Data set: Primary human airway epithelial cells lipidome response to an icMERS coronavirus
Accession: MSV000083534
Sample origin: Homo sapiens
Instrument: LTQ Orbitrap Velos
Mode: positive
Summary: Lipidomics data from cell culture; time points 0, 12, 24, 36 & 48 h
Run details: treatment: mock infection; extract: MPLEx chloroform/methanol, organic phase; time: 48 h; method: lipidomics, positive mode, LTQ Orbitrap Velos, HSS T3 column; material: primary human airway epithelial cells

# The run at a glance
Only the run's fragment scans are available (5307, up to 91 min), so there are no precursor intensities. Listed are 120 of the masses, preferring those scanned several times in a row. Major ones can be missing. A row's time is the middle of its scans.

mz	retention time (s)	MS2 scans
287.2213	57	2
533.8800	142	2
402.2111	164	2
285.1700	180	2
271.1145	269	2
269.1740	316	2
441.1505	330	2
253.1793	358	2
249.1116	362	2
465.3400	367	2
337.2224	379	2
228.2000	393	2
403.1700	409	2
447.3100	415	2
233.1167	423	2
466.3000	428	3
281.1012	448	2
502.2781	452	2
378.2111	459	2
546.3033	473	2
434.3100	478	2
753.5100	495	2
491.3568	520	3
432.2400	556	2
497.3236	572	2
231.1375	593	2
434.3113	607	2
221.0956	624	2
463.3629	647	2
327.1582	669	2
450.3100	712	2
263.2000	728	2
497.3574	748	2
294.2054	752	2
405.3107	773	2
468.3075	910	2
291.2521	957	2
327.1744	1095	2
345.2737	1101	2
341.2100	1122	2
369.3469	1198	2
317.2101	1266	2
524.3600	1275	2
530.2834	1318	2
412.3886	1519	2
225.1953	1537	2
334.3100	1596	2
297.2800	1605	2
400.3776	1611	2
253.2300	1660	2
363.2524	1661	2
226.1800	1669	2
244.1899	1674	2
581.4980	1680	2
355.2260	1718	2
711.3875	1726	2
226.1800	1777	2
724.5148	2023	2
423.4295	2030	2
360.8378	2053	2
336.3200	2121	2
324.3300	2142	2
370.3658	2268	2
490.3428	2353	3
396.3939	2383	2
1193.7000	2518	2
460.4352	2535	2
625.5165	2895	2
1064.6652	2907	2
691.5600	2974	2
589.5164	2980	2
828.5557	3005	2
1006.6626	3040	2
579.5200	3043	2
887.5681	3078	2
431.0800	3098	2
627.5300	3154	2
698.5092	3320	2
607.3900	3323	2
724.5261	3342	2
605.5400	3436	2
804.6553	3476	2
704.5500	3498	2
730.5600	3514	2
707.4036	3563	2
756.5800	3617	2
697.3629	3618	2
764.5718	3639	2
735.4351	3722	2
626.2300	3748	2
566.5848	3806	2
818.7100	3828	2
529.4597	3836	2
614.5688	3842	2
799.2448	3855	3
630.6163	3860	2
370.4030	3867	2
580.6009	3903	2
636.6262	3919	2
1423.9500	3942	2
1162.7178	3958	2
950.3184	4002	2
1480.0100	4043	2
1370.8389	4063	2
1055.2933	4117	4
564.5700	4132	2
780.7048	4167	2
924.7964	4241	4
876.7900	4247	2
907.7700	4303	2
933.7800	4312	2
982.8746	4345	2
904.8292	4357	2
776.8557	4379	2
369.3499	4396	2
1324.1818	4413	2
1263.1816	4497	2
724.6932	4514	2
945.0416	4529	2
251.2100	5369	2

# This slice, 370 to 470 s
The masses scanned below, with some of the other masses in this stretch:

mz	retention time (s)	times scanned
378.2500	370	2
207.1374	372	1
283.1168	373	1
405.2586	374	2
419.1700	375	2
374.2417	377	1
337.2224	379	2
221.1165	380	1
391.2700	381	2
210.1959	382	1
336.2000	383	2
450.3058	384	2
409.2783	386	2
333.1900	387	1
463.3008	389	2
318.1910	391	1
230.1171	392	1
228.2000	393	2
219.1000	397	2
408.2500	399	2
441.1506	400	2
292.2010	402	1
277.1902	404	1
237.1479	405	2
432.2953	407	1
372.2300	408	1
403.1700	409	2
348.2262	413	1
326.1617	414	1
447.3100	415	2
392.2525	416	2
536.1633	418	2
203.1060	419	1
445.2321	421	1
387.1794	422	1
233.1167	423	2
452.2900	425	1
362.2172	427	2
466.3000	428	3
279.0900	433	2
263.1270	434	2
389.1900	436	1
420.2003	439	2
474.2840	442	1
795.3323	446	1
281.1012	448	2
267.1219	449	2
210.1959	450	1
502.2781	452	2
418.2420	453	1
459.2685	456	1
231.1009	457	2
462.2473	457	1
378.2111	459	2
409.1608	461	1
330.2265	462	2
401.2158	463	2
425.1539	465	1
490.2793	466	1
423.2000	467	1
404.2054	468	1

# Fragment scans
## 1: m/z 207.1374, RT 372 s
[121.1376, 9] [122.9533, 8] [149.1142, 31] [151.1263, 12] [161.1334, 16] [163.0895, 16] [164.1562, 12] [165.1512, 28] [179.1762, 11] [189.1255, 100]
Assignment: Best ion formula, uncertain: C13H19O2+.

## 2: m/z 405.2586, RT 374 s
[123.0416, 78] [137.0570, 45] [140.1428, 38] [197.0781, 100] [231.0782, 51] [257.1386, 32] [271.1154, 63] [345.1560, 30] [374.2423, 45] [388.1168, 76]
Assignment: Low-mass fragments fit 140.1428 C9H18N+. Formula: undetermined. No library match.

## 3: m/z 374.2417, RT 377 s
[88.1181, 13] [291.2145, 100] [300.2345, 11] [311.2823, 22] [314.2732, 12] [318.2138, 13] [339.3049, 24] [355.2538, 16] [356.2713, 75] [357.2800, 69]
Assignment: Best ion formula, uncertain: C21H32N3O3+. This ion alone may not settle the call.

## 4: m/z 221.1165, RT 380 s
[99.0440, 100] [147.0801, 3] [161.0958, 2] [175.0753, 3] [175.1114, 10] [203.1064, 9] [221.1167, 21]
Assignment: Ion formula C13H17O3+; adduct and structure open. Estimated probability 1.00.
Peaks: 221.1167 C13H17O3+ precursor; 203.1064 C13H15O2+ loss of H2O; 175.1114 C12H15O+ loss of CH2O2; 99.0440 C5H7O2+

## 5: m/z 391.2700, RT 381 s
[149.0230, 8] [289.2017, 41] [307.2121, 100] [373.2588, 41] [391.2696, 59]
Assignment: Ion C21H35N4O3+, likely [M+H]+ of C21H34N4O3; structure open. Estimated probability 0.93.
Peaks: 391.2696 C21H35N4O3+ precursor; 373.2588 C21H33N4O2+ loss of H2O; 307.2121 C16H27N4O2+ loss of C5H8O; 289.2017 C16H25N4O+; 149.0230 C8H5O3+
Candidates for C21H34N4O3 [M+H]+, with the chance of each: CCCCC(=O)Nc1cc(NC(=O)CCCC)c(NC(=O)CCCC)cc1N (in silico): 0.13; CC(C)(C)C(=O)Nc1cc(NC(=O)C(C)(C)C)c(NC(=O)C(C)(C)C)cc1N (in silico): 0.05; not listed: 0.82

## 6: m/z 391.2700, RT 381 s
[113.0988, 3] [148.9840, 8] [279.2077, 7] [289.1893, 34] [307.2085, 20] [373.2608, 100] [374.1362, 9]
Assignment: Ion C21H35N4O3+, likely [M+H]+ of C21H34N4O3; structure open. A better scan would help confirm this. Estimated probability 0.87.
Peaks: 373.2608 C21H33N4O2+ loss of H2O; 289.1893 C17H25N2O2+; 279.2077 C16H27N2O2+
Candidates for C21H34N4O3 [M+H]+, with the chance of each: CCCCC(=O)Nc1cc(NC(=O)CCCC)c(NC(=O)CCCC)cc1N (in silico): 0.11; CC(C)(C)C(=O)Nc1cc(NC(=O)C(C)(C)C)c(NC(=O)C(C)(C)C)cc1N (in silico): 0.05; not listed: 0.84

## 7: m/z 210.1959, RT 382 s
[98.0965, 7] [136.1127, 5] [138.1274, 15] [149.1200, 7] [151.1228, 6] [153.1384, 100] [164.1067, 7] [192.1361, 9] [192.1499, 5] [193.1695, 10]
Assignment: Ion C12H24N3+, likely [M+H]+ of C12H23N3; structure open. Estimated probability 0.83.
Peaks: 193.1695 C12H21N2+ loss of NH3; 153.1384 C9H17N2+ loss of C3H7N; 151.1228 C9H15N2+ loss of C3H9N; 138.1274 C9H16N+ loss of C3H8N2; 136.1127 C9H14N+ loss of C3H10N2; 98.0965 C6H12N+

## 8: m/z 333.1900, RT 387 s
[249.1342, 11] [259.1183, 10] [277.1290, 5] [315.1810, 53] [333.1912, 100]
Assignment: Ion C17H25N4O3+, likely [M+H]+ of C17H24N4O3; structure open. Estimated probability 0.99.
Peaks: 333.1912 C17H25N4O3+ precursor; 315.1810 C17H23N4O2+ loss of H2O; 277.1290 C13H17N4O3+ loss of C4H8; 259.1183 C13H15N4O2+ loss of C4H10O; 249.1342 C12H17N4O2+ loss of C5H8O
Candidates for C17H24N4O3 [M+H]+, with the chance of each: CN(C)c1cc2c(cc1NC(=O)C(C)(C)C)n(C)c(=O)c(=O)n2C: 0.13; CC(C)c1cnc2c(c1NC(=O)C(C)(C)C)c(=O)n(C)c(=O)n2C: 0.07; CCCc1cnc2c(c1NC(=O)C(C)(C)C)c(=O)n(C)c(=O)n2C: 0.05; not listed: 0.75

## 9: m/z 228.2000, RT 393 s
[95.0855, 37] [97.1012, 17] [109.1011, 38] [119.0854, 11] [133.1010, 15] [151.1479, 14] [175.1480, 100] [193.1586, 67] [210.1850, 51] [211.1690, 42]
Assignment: Formula: undetermined. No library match.

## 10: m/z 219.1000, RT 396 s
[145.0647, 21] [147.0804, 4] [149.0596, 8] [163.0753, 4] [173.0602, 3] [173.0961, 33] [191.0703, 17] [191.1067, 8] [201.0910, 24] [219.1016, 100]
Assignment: Ion formula C13H15O3+; adduct and structure open. Estimated probability 1.00.
Peaks: 219.1016 C13H15O3+ precursor; 201.0910 C13H13O2+ loss of H2O; 191.1067 C12H15O2+ loss of CO; 191.0703 C11H11O3+ loss of C2H4; 173.0961 C12H13O+ loss of CH2O2; 173.0602 C11H9O2+ loss of C2H6O; 163.0753 C10H11O2+ loss of C3H4O; 149.0596 C9H9O2+ loss of C4H6O; 147.0804 C10H11O+ loss of C3H4O2; 145.0647 C10H9O+ loss of C3H6O2

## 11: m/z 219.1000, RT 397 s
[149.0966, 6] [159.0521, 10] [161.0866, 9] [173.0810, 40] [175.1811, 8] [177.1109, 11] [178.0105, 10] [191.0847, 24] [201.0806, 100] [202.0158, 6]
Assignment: Ion formula C13H15O3+; adduct and structure open. A better scan would help confirm this. Much of the strong signal is not assigned to this ion.

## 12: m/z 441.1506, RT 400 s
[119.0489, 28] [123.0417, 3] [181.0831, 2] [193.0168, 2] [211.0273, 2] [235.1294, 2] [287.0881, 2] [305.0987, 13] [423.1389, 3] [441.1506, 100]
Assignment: Ion C22H26NaO8+, likely [M+Na]+ of C22H26O8; structure open. Estimated probability 0.92.
Peaks: 441.1506 C22H26NaO8+ precursor; 423.1389 C22H24NaO7+ loss of H2O; 305.0987 C14H18NaO6+; 287.0881 C14H16NaO5+; 235.1294 C12H20NaO3+; 181.0831 C8H14NaO3+; 123.0417 C5H8NaO2+; 119.0489 C8H7O+
Candidates for C22H26O8 [M+Na]+, with the chance of each: Cc1ccc(C(=O)OCC(O)C(O)C(O)C(O)COC(=O)c2ccc(C)cc2)cc1 (in silico): 0.13; O=C(Cc1ccccc1)OCC(O)C(O)C(O)C(O)COC(=O)Cc1ccccc1: 0.03; not listed: 0.84

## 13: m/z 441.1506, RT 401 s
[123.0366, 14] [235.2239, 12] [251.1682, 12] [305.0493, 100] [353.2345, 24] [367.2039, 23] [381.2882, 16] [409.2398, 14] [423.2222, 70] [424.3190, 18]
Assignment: Ion formula C22H26NaO8+; adduct and structure open. A better scan would help confirm this.

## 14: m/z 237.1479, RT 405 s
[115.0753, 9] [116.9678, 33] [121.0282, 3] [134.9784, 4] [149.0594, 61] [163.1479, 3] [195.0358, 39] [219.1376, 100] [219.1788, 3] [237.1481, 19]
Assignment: Ion C14H21O3+, likely [M+H]+ of C14H20O3; structure open. Estimated probability 1.00. Class: Organooxygen compounds.
Peaks: 237.1481 C14H21O3+ precursor; 219.1376 C14H19O2+ loss of H2O; 149.0594 C9H9O2+ loss of C5H12O; 115.0753 C6H11O2+

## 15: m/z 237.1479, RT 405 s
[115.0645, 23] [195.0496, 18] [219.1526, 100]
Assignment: Ion formula C14H21O3+; adduct and structure open. A better scan would help confirm this. Much of the strong signal is not assigned to this ion.

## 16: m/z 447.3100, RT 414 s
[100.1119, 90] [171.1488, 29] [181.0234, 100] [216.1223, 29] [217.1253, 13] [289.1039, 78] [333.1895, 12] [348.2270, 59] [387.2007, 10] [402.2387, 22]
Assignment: Low-mass fragments fit 100.1119 C6H14N+. Formula: undetermined. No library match.

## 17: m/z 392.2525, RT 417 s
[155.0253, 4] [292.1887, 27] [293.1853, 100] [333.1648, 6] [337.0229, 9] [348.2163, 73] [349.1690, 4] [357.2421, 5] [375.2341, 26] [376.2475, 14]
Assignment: Best ion formula, uncertain: C21H34N3O4+. Estimated probability 0.67.
Peaks: 348.2163 C20H30NO4+ loss of CH4N2; 293.1853 C16H25N2O3+ loss of C5H9NO; 292.1887 C17H26NO3+

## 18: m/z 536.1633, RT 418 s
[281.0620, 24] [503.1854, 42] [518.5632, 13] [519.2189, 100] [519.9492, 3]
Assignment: Reads as siloxane background ion. A better scan would help confirm this. Estimated probability 0.93.

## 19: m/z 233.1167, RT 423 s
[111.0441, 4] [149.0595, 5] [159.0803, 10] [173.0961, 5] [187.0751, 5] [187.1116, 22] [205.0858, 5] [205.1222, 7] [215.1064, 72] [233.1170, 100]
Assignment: Ion formula C14H17O3+; adduct and structure open. Estimated probability 0.99.
Peaks: 233.1170 C14H17O3+ precursor; 215.1064 C14H15O2+ loss of H2O; 205.1222 C13H17O2+ loss of CO; 205.0858 C12H13O3+ loss of C2H4; 187.1116 C13H15O+ loss of CH2O2; 187.0751 C12H11O2+ loss of C2H6O; 173.0961 C12H13O+ loss of C2H4O2; 159.0803 C11H11O+ loss of C3H6O2; 149.0595 C9H9O2+ loss of C5H8O; 111.0441 C6H7O2+

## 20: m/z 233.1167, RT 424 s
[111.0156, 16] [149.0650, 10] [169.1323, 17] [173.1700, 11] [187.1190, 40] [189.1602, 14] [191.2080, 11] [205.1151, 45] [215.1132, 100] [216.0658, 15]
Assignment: Ion formula C14H17O3+; adduct and structure open. A better scan would help confirm this. Much of the strong signal is not assigned to this ion.

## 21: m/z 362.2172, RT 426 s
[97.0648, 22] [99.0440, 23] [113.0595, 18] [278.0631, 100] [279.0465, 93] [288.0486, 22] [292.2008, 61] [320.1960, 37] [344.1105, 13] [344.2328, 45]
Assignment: Low-mass fragments fit 113.0595 C6H9O2+, 99.0440 C5H7O2+, 97.0648 C6H9O+. Formula: undetermined. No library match.

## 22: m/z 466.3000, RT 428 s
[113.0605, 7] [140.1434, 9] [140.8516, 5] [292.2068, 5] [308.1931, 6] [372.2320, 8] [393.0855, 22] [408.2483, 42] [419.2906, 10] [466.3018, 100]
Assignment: Low-mass fragments fit 140.1434 C9H18N+. Formula: undetermined. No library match.

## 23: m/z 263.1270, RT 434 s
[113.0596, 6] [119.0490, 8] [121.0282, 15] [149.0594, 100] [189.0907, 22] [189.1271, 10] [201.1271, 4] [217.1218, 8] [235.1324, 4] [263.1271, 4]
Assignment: Ion formula C15H19O4+; adduct and structure open. Estimated probability 1.00.
Peaks: 263.1271 C15H19O4+ precursor; 235.1324 C14H19O3+ loss of CO; 217.1218 C14H17O2+ loss of CH2O2; 201.1271 C14H17O+ loss of CH2O3; 189.1271 C13H17O+ loss of C2H2O3; 189.0907 C12H13O2+ loss of C3H6O2; 149.0594 C9H9O2+; 121.0282 C7H5O2+; 119.0490 C8H7O+; 113.0596 C6H9O2+

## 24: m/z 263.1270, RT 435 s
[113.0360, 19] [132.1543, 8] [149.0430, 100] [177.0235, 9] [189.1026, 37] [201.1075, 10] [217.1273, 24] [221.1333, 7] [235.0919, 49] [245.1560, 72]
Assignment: Ion formula C15H19O4+; adduct and structure open. A better scan would help confirm this. Much of the strong signal is not assigned to this ion.

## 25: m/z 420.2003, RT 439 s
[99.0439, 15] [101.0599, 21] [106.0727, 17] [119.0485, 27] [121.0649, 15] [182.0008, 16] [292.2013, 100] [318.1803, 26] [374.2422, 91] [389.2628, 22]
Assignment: Low-mass fragments fit 121.0649 C8H9O+, 101.0599 C5H9O2+, 99.0439 C5H7O2+. Formula: undetermined. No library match.

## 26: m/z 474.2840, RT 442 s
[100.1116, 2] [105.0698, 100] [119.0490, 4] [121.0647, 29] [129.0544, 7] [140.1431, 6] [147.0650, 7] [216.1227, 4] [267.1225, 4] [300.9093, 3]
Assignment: Ranked ion formulas (unconfirmed): C27H40NO6+ 0.70. Assuming C27H40NO6+: fragments: 147.0650 C6H11O4+, 140.1431 C9H18N+, 129.0544 C6H9O3+, 121.0647 C8H9O+, 105.0698 C8H9+. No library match.

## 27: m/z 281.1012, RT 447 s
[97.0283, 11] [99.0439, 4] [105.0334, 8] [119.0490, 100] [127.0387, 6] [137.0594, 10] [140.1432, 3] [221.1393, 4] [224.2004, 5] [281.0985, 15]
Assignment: Ion formula C14H17O6+; adduct and structure open. Estimated probability 0.95.
Peaks: 281.0985 C14H17O6+ precursor; 137.0594 C8H9O2+; 127.0387 C6H7O3+; 119.0490 C8H7O+; 105.0334 C7H5O+; 97.0283 C5H5O2+

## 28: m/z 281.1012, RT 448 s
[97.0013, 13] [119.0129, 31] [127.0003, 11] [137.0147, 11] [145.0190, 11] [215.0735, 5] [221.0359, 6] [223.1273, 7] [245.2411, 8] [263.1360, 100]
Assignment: Ion formula C14H17O6+; adduct and structure open. A better scan would help confirm this. Much of the strong signal is not assigned to this ion.

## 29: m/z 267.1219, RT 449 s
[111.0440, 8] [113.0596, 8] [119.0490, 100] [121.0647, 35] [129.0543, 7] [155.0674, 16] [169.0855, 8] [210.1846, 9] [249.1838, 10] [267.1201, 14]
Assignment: Best ion formula, uncertain: C14H19O5+. Estimated probability 0.59.
Peaks: 267.1201 C14H19O5+ precursor; 169.0855 C9H13O3+ loss of C5H6O2; 129.0543 C6H9O3+; 121.0647 C8H9O+; 119.0490 C8H7O+; 113.0596 C6H9O2+; 111.0440 C6H7O2+

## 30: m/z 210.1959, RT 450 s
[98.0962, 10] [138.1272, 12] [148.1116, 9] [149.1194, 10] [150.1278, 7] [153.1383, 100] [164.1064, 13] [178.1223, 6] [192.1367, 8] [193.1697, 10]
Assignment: Ion C12H24N3+, likely [M+H]+ of C12H23N3; structure open. Estimated probability 0.83.
Peaks: 193.1697 C12H21N2+ loss of NH3; 153.1383 C9H17N2+ loss of C3H7N; 150.1278 C10H16N+ loss of C2H8N2; 149.1194 C10H15N+•; 138.1272 C9H16N+ loss of C3H8N2; 98.0962 C6H12N+

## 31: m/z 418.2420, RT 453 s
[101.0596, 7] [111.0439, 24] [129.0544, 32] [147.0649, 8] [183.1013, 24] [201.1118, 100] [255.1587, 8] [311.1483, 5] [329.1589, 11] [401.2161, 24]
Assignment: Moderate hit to (AA-BD)2 cylic, C1CCOC(=O)CCCCC(=O)OCCCCOC(=O)CCCCC(=O)OC1; C20H32O8 as [M+NH4]+. The formula is firmer than the structure.
Peaks: 401.2161 C20H33O8+ loss of NH3; 255.1587 C14H23O4+; 201.1118 C10H17O4+; 183.1013 C10H15O3+; 147.0649 C6H11O4+; 129.0544 C6H9O3+; 111.0439 C6H7O2+; 101.0596 C5H9O2+

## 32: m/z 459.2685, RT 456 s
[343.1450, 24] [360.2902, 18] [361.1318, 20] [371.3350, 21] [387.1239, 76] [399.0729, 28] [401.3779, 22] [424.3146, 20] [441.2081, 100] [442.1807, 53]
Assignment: Ion formula C22H39N2O8+; adduct and structure open. This ion alone may not settle the call. Much of the strong signal is not assigned to this ion.

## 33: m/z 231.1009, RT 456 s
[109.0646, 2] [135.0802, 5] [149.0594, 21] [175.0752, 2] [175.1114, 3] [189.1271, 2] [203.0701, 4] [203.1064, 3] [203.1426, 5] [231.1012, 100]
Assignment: Ion formula C14H15O3+; adduct and structure open. Estimated probability 1.00.
Peaks: 231.1012 C14H15O3+ precursor; 203.1064 C13H15O2+ loss of CO; 203.0701 C12H11O3+ loss of C2H4; 175.1114 C12H15O+ loss of C2O2; 175.0752 C11H11O2+ loss of C3H4O; 149.0594 C9H9O2+ loss of C5H6O; 135.0802 C9H11O+ loss of C5H4O2; 109.0646 C7H9O+

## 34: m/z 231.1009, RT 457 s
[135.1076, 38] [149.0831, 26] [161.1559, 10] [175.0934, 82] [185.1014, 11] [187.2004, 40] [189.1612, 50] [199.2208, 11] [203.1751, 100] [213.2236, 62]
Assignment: Ion formula C14H15O3+; adduct and structure open. A better scan would help confirm this. Much of the strong signal is not assigned to this ion.

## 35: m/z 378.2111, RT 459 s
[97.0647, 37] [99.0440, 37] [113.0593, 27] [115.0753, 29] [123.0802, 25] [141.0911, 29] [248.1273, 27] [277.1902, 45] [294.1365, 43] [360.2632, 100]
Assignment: Best ion formula, uncertain: C17H32NO8+. This spectrum alone may not be enough to confirm it. Estimated probability 0.58.
Peaks: 248.1273 C14H18NO3+; 141.0911 C8H13O2+; 123.0802 C8H11O+; 115.0753 C6H11O2+; 113.0593 C6H9O2+; 99.0440 C5H7O2+; 97.0647 C6H9O+

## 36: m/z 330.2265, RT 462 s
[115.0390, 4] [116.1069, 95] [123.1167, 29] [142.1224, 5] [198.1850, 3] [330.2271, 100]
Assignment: Ion C17H32NO5+, likely [M+H]+ of C17H31NO5; structure open. Estimated probability 0.96. Class: Fatty Acyls.
Peaks: 330.2271 C17H32NO5+ precursor; 142.1224 C8H16NO+; 123.1167 C9H15+; 116.1069 C6H14NO+; 115.0390 C5H7O3+
Candidates for C17H31NO5 [M+H]+, with the chance of each: COCCN1C(C)(C)CC(OC(=O)CCCC(=O)O)CC1(C)C (in silico): 0.09; COCCN1C(C)(C)CC(OC(=O)CCC(=O)OC)CC1(C)C (in silico): 0.06; not listed: 0.85

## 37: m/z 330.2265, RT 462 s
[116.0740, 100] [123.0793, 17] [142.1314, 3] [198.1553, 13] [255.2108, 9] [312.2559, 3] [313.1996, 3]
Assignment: Best ion formula, uncertain: C17H32NO5+. Much of the strong signal is not assigned to this ion.

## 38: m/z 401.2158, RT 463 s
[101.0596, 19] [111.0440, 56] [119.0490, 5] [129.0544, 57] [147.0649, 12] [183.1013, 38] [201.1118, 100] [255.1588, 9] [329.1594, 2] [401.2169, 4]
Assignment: Ion formula C20H33O8+; adduct and structure open. Estimated probability 1.00. Class: Carboxylic acids and derivatives.
Peaks: 401.2169 C20H33O8+ precursor; 255.1588 C14H23O4+; 201.1118 C10H17O4+; 183.1013 C10H15O3+; 147.0649 C6H11O4+; 129.0544 C6H9O3+; 119.0490 C8H7O+; 111.0440 C6H7O2+; 101.0596 C5H9O2+

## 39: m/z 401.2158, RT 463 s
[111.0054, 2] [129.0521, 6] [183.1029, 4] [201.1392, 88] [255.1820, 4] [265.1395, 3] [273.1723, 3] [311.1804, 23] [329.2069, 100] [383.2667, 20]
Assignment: Ion formula C20H33O8+; adduct and structure open. A better scan would help confirm this. Much of the strong signal is not assigned to this ion.

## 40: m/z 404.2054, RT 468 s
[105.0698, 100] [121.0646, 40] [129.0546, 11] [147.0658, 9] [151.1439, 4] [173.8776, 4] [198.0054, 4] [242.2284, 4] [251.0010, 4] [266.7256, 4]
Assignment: Ion C22H30NO6+, likely [M+NH4]+ of C22H26O6; structure open. Estimated probability 0.94.
Peaks: 147.0658 C6H11O4+; 129.0546 C6H9O3+; 121.0646 C8H9O+; 105.0698 C8H9+
Candidates for C22H26O6 [M+NH4]+, with the chance of each: Cc1ccc(C2OC3COC(c4ccc(C)cc4)OC3C(C(O)CO)O2)cc1: 0.47; Cc1ccc(C2OCC(C(O)C(O)C3COC(c4ccc(C)cc4)O3)O2)cc1: 0.09; Cc1ccccc1C1OC2COC(c3ccccc3C)OC2C(C(O)CO)O1: 0.04; Cc1ccc(C2OCC(C3OC(c4ccc(C)cc4)OC3C(O)CO)O2)cc1: 0.03; not listed: 0.37

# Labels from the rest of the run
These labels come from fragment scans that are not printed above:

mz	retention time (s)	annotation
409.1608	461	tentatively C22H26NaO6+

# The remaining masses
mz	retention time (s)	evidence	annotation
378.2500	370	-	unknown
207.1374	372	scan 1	tentatively C13H19O2+
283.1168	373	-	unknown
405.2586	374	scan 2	unknown
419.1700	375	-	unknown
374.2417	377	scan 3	tentatively C21H32N3O3+
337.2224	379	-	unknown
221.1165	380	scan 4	C13H17O3+
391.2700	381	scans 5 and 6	probably C21H34N4O3 [M+H]+
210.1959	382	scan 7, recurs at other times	probably C12H23N3 [M+H]+ (perhaps background, or a peak's tail)
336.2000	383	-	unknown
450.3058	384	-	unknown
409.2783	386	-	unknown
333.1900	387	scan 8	probably C17H24N4O3 [M+H]+
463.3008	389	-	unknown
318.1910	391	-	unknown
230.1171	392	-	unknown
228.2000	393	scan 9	unknown
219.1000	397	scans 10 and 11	C13H15O3+
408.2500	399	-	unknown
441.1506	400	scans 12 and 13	probably C22H26O8 [M+Na]+
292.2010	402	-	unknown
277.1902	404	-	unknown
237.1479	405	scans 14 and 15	probably C14H20O3 [M+H]+
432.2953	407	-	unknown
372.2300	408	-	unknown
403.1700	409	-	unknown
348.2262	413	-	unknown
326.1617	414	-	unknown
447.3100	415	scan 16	unknown
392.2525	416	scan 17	tentatively C21H34N3O4+
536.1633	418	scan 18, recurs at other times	probably a siloxane background ion (perhaps background, or a peak's tail)
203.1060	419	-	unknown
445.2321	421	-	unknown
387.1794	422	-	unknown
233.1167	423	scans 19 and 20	C14H17O3+
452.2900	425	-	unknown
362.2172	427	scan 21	unknown
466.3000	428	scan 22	unknown
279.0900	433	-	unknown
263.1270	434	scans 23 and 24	C15H19O4+
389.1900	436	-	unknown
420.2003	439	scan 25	unknown
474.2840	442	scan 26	unknown
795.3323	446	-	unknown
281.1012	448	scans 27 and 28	C14H17O6+
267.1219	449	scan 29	tentatively C14H19O5+
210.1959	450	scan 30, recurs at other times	probably C12H23N3 [M+H]+ (perhaps background, or a peak's tail)
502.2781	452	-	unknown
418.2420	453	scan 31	tentatively (AA-BD)2 cylic or an isomer, C20H32O8 [M+NH4]+, usually a lab contaminant
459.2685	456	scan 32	probably C22H39N2O8+ (the spectrum may be mixed)
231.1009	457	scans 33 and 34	C14H15O3+
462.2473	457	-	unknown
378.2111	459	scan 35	tentatively C17H32NO8+
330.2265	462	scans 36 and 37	probably C17H31NO5 [M+H]+
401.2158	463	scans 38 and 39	C20H33O8+
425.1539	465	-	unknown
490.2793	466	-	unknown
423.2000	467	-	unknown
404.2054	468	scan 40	probably C22H26O6 [M+NH4]+